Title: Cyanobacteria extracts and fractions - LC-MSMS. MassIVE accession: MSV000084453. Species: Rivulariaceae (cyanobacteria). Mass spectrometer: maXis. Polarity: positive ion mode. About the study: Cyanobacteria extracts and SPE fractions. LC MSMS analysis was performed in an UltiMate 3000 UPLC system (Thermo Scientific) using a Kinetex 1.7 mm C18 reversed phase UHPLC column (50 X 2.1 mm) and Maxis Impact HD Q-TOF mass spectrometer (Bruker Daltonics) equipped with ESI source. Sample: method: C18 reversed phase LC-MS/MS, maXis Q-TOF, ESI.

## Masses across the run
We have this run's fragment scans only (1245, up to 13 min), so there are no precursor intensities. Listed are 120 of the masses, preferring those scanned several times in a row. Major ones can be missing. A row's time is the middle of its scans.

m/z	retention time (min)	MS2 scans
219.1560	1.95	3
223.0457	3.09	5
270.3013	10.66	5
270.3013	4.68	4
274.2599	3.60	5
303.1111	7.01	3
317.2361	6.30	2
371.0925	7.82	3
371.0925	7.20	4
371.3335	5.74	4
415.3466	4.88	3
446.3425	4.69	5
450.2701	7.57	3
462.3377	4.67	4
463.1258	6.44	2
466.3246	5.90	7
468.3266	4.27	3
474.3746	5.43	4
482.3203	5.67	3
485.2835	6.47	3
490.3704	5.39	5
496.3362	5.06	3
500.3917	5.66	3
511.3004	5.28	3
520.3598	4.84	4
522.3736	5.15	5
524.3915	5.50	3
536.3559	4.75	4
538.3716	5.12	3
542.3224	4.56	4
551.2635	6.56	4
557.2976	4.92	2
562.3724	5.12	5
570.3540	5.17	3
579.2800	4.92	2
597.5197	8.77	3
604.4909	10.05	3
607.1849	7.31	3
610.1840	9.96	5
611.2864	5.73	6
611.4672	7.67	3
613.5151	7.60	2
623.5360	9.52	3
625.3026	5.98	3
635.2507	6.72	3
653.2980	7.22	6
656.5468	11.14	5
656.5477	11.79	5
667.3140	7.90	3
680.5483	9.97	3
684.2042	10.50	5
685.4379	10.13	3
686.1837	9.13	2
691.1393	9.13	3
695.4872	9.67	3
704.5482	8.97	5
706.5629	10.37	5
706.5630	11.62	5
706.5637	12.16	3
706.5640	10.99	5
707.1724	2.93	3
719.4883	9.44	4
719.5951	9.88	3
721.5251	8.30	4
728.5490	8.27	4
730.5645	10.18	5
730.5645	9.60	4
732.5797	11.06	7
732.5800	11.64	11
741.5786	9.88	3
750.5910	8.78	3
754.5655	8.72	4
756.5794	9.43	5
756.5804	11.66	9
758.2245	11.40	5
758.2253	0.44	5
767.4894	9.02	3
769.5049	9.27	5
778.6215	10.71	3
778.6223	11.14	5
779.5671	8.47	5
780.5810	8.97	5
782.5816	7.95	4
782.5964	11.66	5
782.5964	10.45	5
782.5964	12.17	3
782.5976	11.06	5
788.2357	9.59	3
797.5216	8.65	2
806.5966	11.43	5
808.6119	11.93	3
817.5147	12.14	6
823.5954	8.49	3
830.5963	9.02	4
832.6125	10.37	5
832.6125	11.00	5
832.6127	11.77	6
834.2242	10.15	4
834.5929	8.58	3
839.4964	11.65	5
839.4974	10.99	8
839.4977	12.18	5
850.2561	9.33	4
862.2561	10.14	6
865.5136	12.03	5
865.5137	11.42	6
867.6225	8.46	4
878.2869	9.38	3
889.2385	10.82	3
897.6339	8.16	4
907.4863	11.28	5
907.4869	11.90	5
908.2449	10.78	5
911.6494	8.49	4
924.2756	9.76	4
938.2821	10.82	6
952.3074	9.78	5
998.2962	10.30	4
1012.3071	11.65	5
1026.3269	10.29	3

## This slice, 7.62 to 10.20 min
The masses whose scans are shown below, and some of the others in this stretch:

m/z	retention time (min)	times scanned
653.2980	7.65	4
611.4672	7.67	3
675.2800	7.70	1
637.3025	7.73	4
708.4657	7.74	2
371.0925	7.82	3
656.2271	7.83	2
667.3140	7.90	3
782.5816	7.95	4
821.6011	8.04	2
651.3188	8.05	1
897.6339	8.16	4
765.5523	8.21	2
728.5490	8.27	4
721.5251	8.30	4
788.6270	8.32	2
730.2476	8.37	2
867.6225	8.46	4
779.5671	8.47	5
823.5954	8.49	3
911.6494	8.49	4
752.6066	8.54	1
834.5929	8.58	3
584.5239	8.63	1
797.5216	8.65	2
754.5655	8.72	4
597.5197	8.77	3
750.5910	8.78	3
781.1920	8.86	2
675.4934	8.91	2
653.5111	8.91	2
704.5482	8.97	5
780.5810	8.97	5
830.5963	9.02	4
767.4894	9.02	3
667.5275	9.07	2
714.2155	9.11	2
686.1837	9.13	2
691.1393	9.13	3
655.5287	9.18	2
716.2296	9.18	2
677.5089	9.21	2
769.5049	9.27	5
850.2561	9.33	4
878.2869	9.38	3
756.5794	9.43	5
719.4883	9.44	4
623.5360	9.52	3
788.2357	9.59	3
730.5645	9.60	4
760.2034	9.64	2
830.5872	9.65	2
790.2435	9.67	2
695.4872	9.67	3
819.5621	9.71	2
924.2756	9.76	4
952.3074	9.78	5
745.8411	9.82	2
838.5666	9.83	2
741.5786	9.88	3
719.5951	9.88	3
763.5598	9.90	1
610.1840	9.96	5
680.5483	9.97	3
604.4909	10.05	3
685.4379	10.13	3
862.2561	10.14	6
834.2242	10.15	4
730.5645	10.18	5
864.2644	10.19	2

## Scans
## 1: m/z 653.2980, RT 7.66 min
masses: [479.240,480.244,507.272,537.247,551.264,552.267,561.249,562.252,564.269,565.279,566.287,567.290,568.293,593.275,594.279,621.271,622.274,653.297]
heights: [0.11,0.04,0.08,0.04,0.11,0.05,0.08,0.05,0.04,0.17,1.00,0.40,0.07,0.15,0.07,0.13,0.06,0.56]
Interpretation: C37H41N4O7+; most likely C37H40N4O7 as [M+H]+. No structure assigned.

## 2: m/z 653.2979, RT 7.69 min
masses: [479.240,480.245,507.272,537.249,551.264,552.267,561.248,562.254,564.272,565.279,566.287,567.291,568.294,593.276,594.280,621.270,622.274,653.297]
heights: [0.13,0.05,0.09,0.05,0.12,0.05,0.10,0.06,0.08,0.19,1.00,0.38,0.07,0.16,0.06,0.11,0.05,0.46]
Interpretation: C37H41N4O7+; most likely C37H40N4O7 as [M+H]+. No structure assigned.

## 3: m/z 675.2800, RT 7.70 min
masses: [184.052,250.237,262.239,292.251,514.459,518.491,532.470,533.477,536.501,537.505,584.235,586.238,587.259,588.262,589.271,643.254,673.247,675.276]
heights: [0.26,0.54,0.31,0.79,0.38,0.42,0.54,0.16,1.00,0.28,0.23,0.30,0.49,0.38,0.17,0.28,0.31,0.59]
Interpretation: Appears at about the same time as scan 1, and together they fit one molecule, C37H40N4O7, as [M+H]+ there and [M+Na]+ here. So this ion is probably C37H40N4NaO7+.

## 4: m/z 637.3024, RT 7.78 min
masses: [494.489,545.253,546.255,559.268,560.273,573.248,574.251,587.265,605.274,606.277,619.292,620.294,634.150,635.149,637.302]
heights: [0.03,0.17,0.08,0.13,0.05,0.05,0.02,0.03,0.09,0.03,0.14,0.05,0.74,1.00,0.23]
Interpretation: Best ion formula, uncertain: C37H41N4O6+. Much of the strong signal is not assigned to this ion.

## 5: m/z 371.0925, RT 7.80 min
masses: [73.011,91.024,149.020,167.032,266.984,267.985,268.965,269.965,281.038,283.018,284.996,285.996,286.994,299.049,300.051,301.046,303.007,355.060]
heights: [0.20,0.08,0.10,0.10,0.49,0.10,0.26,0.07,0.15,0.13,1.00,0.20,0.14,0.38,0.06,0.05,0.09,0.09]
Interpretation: Probably not a sample metabolite as such: iron adduct ion, FeC14H23N2O6+. A better scan would help confirm this. Estimated probability 0.73.

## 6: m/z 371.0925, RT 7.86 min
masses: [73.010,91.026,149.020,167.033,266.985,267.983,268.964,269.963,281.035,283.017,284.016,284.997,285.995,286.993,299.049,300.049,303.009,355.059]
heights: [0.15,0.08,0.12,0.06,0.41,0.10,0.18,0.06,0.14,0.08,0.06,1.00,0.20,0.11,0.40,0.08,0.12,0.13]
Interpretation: Probably not a sample metabolite as such: iron adduct ion, FeC14H23N2O6+. A better scan would help confirm this. Estimated probability 0.71.

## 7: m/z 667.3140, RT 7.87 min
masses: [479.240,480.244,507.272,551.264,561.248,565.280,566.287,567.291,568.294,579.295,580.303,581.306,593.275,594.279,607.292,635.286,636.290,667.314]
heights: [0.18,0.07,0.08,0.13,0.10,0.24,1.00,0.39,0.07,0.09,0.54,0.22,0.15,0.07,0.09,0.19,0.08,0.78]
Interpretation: Best ion formula, uncertain: C38H43N4O7+.

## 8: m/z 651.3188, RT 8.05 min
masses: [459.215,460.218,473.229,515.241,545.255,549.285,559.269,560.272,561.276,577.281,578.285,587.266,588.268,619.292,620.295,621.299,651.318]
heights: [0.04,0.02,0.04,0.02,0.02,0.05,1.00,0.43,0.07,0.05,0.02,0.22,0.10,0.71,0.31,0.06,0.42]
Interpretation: C38H43N4O6+; most likely C38H42N4O6 as [M+H]+. No structure assigned. Estimated probability 0.98.
Peaks:
  651.318 C38H43N4O6+ precursor
  619.292 C37H39N4O5+
  587.266 C36H35N4O4+
  577.281 C35H37N4O4+
  559.269 C35H35N4O3+
  549.285 C34H37N4O3+

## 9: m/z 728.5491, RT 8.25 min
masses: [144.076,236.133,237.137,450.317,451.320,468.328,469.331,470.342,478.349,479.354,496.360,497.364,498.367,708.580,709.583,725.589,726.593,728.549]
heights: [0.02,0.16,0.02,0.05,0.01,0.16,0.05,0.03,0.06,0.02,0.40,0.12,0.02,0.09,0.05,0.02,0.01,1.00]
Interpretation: Best ion formula, uncertain: C44H74NO7+.
Peaks:
  728.549 C44H74NO7+ precursor
  496.360 C28H50NO6+
  478.349 C28H48NO5+
  468.328 C26H46NO6+

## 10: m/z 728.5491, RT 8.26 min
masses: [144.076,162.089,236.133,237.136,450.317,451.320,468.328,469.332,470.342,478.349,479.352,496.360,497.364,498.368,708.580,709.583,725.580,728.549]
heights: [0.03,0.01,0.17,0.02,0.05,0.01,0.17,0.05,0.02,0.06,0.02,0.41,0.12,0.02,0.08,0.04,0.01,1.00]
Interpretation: Best ion formula, uncertain: C44H74NO7+.
Peaks:
  728.549 C44H74NO7+ precursor
  496.360 C28H50NO6+
  478.349 C28H48NO5+
  468.328 C26H46NO6+

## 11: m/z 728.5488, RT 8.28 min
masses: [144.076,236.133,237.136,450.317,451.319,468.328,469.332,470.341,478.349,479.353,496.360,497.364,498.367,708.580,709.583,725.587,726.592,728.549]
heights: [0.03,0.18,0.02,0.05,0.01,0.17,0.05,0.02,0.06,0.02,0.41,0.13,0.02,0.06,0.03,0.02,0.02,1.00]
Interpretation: Best ion formula, uncertain: C44H74NO7+.
Peaks:
  728.549 C44H74NO7+ precursor
  496.360 C28H50NO6+
  478.349 C28H48NO5+
  468.328 C26H46NO6+

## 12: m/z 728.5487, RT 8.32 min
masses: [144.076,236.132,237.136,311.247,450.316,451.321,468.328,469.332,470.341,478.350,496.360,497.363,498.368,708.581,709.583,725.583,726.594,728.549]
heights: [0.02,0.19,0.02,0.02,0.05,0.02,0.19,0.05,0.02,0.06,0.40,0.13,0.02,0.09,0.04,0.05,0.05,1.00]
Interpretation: Best ion formula, uncertain: C44H74NO7+.
Peaks:
  728.549 C44H74NO7+ precursor
  496.360 C28H50NO6+
  478.350 C28H48NO5+
  468.328 C26H46NO6+

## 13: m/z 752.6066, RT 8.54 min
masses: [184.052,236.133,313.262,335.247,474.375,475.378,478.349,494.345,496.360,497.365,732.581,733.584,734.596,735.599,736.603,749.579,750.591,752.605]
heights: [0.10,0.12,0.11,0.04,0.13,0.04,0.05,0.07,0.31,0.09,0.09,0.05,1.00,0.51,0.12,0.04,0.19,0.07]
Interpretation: Best ion formula, uncertain: C44H82NO8+. This spectrum alone may not be enough to confirm it. Estimated probability 0.52.
Peaks:
  752.605 C44H82NO8+ precursor
  734.596 C44H80NO7+
  496.360 C28H50NO6+
  494.345 C28H48NO6+
  474.375 C26H52NO6+

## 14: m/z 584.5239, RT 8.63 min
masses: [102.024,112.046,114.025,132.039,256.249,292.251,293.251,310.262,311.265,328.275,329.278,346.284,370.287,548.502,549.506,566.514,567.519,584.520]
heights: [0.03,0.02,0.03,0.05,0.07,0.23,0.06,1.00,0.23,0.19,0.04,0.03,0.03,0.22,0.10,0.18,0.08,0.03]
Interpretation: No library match. Formula candidates: C37H66N3O2+, score 0.09.

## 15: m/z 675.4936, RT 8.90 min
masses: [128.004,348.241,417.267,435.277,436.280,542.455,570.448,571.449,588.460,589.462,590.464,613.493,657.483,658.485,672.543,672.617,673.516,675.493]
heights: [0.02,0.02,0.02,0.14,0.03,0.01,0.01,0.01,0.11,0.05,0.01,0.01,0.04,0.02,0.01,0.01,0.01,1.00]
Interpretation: [M+Na]+ of C37H68N2O7; a weak lead is CC(C)CCCCCCCC=CCCC(=O)OC(CCCCCCCCCCCC(C)C)CC(=O)NCC(=O)NC(CO)C(=O)O or something close to it. Estimated probability 0.52. Likely class: Carboxylic acids and derivatives.
Peaks:
  675.493 C37H68N2NaO7+ precursor
  657.483 C37H66N2NaO6+
  613.493 C36H66N2NaO4+
  435.277 C25H39O6+
Possible structures for C37H68N2O7 [M+Na]+ (probability):
  CC(C)CCCCCCCC=CCCC(=O)OC(CCCCCCCCCCCC(C)C)CC(=O)NCC(=O)NC(CO)C(=O)O: 38%
  CCCCCC=CCCCCCCCC(=O)OC(CCCCCCCC)CCCCCCCC(=O)NCC(=O)NC(CO)C(=O)O: 13%
  CCCCCC=CCCCCCCCC(=O)OC(CCCCCCC)CCCCCCCCC(=O)NCC(=O)NC(CO)C(=O)O (in silico): 3%
  not listed: 46%

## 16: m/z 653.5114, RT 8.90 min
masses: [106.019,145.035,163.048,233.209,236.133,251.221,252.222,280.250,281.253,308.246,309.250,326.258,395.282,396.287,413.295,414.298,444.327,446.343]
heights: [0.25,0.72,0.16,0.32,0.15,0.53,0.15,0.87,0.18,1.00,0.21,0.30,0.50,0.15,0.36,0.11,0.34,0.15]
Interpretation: Elutes with scan 15, and together they fit one molecule, C37H68N2O7, as [M+Na]+ there and [M+H]+ here. The ion is then C37H69N2O7+.

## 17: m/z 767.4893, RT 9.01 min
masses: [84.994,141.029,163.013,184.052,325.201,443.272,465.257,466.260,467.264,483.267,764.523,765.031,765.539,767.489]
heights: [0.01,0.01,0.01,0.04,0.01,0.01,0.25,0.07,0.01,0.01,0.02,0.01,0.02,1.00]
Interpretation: Best ion formula, uncertain: C40H73NaO10P+.
Peaks:
  767.489 C40H73NaO10P+ precursor
  163.013 C3H9NaO4P+

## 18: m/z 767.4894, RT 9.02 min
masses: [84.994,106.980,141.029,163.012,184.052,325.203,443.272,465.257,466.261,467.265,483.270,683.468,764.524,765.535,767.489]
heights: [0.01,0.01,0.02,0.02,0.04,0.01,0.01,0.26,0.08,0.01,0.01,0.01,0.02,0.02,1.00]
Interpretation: Best ion formula, uncertain: C40H73NaO10P+.
Peaks:
  767.489 C40H73NaO10P+ precursor
  163.012 C3H9NaO4P+

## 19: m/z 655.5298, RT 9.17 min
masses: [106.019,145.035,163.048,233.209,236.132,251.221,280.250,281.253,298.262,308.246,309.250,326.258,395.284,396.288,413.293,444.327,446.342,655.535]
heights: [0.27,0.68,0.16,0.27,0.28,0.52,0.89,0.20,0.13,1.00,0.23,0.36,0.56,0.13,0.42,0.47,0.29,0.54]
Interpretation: C37H71N2O7+; most likely C37H70N2O7 as [M+H]+. No structure assigned. This ion alone may not settle the call. Estimated probability 0.93.
Peaks:
  233.209 C13H29O3+

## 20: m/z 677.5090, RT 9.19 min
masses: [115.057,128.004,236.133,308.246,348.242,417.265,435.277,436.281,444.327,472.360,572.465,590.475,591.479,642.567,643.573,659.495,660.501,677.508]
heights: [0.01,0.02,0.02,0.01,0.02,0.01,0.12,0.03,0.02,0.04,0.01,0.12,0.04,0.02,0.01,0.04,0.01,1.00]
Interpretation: Comes out with scan 19, and together they fit one molecule, C37H70N2O7, as [M+H]+ there and [M+Na]+ here. That would make the ion C37H70N2NaO7+.
Peaks:
  677.508 C37H70N2NaO7+ precursor
  659.495 C37H68N2NaO6+
  444.327 C22H47NNaO6+
Possible structures for C37H70N2O7 [M+Na]+ (probability):
  CC(C)CCCCCCCCCCCC(=O)OC(CCCCCCCCCCCC(C)C)CC(=O)NCC(=O)NC(CO)C(=O)O: 48%
  NAGlySer 15:0/17:0, CCCCCCCCCCCCCCC(=O)OC(CCCCCCCC)CCCCCCCC(=O)NCC(=O)NC(CO)C(=O)O: 7%
  CCCC(C)CCCCCCCCCC(CC(=O)NCC(=O)NC(CO)C(=O)O)OC(=O)CCCCCCCCCCCC(C)C: 5%
  not listed: 40%

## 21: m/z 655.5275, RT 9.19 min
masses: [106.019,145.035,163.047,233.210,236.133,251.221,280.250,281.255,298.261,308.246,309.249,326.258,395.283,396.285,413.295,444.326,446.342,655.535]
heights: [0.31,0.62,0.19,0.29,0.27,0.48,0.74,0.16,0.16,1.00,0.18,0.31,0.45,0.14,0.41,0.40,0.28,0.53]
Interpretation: The ion is C37H71N2O7+. This ion alone may not settle the call.

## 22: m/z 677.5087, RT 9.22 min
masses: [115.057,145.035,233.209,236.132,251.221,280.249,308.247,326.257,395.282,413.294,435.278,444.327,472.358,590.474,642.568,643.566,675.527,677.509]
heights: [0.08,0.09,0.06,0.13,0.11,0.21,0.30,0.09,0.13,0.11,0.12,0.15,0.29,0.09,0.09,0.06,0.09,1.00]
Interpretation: Elutes with scan 19, and together they fit one molecule, C37H70N2O7, as [M+H]+ there and [M+Na]+ here. So this ion is probably C37H70N2NaO7+.
Peaks:
  677.509 C37H70N2NaO7+ precursor
  472.358 C24H51NNaO6+
  444.327 C22H47NNaO6+
  395.282 C23H39O5+
  233.209 C13H29O3+
Possible structures for C37H70N2O7 [M+Na]+ (probability):
  CC(C)CCCCCCCCCCCC(=O)OC(CCCCCCCCCCCC(C)C)CC(=O)NCC(=O)NC(CO)C(=O)O: 43%
  NAGlySer 15:0/17:0, CCCCCCCCCCCCCCC(=O)OC(CCCCCCCC)CCCCCCCC(=O)NCC(=O)NC(CO)C(=O)O: 6%
  CCCC(C)CCCCCCCCCC(CC(=O)NCC(=O)NC(CO)C(=O)O)OC(=O)CCCCCCCCCCCC(C)C: 4%
  not listed: 47%

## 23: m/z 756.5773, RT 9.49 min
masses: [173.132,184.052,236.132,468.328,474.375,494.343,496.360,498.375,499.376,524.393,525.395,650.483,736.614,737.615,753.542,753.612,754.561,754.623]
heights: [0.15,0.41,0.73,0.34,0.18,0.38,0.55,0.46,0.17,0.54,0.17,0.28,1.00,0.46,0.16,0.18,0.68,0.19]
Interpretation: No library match. No formula scored well.

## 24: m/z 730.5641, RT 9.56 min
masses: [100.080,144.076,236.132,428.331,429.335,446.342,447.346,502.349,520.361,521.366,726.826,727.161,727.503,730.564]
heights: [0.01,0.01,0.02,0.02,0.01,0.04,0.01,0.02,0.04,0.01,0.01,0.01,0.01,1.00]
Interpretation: Best ion formula, uncertain: C44H76NO7+.
Peaks:
  730.564 C44H76NO7+ precursor
  520.361 C30H50NO6+
  502.349 C30H48NO5+

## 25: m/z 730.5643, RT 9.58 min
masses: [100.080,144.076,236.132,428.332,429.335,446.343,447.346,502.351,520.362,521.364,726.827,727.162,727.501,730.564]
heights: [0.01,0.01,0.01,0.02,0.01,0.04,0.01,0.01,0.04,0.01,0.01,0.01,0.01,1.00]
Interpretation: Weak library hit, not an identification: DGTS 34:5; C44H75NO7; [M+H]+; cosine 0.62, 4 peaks. No formula scored well.

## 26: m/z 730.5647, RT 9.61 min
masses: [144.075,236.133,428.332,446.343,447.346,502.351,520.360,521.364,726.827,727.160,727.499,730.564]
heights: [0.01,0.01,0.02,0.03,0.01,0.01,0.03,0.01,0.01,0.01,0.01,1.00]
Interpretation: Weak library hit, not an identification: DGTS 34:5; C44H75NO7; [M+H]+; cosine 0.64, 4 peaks. No formula scored well. Low-mass fragments fit 144.075 C5H10N3O2+.

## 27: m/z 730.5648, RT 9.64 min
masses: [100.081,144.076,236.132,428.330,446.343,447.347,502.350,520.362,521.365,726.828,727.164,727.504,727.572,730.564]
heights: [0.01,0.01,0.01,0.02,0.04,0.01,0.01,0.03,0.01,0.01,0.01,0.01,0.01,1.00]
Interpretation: Best ion formula, uncertain: C44H76NO7+.
Peaks:
  730.564 C44H76NO7+ precursor
  520.362 C30H50NO6+
  502.350 C30H48NO5+
  446.343 C24H48NO6+

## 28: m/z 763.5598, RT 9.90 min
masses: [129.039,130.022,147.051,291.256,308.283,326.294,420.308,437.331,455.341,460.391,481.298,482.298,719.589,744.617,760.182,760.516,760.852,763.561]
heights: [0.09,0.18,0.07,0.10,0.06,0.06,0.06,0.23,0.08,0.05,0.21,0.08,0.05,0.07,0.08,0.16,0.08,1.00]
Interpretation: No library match. No formula scored well.

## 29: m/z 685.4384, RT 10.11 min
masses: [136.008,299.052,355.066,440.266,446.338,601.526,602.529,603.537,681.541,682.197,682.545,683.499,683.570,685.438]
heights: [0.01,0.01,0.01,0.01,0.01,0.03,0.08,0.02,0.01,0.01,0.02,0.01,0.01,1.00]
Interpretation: The ion is C42H63NaO4P+. This ion alone may not settle the call.

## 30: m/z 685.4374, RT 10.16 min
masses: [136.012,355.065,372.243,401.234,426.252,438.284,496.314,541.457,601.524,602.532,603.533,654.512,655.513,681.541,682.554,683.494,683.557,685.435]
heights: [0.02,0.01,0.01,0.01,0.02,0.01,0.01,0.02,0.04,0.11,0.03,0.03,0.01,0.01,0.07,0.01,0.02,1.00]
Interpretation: Best ion formula, uncertain: C42H63NaO4P+. This ion alone may not settle the call.

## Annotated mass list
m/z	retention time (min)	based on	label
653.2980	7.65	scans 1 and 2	probably C37H40N4O7 [M+H]+
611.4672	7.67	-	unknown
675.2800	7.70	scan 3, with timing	probably [M+Na]+ of the molecule that gives 653.2980 (C37H40N4O7)
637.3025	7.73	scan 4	tentatively C37H41N4O6+ (the spectrum may be mixed)
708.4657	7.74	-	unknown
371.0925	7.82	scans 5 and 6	probably an iron adduct ion
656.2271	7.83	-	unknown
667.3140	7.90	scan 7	tentatively C38H43N4O7+
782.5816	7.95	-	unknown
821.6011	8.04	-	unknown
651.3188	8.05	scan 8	probably C38H42N4O6 [M+H]+
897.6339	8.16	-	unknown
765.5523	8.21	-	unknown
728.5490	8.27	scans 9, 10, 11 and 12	tentatively C44H74NO7+
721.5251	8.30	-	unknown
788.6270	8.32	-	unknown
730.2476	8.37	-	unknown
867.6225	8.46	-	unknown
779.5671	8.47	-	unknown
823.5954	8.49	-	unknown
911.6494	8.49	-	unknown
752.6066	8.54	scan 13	tentatively C44H82NO8+
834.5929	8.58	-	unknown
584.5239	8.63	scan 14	unknown
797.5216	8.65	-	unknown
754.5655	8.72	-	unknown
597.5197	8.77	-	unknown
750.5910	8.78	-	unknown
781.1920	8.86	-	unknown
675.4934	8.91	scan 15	tentatively CC(C)CCCCCCCC=CCCC(=O)OC(CCCCCCCCCCCC(C)C)CC(=O)NCC(=O)NC(CO)C(=O)O or an isomer, C37H68N2O7 [M+Na]+
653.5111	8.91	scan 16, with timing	probably [M+H]+ of the molecule that gives 675.4934 (C37H68N2O7)
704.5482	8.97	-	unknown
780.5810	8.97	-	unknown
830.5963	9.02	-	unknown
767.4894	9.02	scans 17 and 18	tentatively C40H73NaO10P+
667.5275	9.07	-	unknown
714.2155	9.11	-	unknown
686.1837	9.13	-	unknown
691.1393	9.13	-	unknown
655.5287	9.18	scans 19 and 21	probably C37H70N2O7 [M+H]+
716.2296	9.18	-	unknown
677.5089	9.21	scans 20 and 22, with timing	probably [M+Na]+ of the molecule that gives 655.5287 (C37H70N2O7)
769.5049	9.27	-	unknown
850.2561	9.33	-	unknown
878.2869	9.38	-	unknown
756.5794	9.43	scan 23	unknown
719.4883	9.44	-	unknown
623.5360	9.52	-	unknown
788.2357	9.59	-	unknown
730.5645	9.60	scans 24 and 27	tentatively C44H76NO7+
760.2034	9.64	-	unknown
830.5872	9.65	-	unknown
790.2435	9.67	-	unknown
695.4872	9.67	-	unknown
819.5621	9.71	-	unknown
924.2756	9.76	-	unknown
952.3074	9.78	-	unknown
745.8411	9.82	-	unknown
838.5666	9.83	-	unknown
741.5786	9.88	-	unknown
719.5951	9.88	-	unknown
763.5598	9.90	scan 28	unknown
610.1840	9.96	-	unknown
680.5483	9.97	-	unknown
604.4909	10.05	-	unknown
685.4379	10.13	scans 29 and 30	probably C42H63NaO4P+
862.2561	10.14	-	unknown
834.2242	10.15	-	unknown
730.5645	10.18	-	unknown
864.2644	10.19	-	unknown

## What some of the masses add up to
- At 7.65 min, 2 masses probably come from one molecule, C37H40N4O7: 653.2980 [M+H]+ and 675.2800 [M+Na]+.
- At 8.91 min, 2 masses probably come from one molecule, tentatively CC(C)CCCCCCCC=CCCC(=O)OC(CCCCCCCCCCCC(C)C)CC(=O)NCC(=O)NC(CO)C(=O)O or an isomer (C37H68N2O7): 675.4934 [M+Na]+ and 653.5111 [M+H]+.
- At 9.18 min, 2 masses probably come from one molecule, C37H70N2O7: 655.5287 [M+H]+ and 677.5089 [M+Na]+.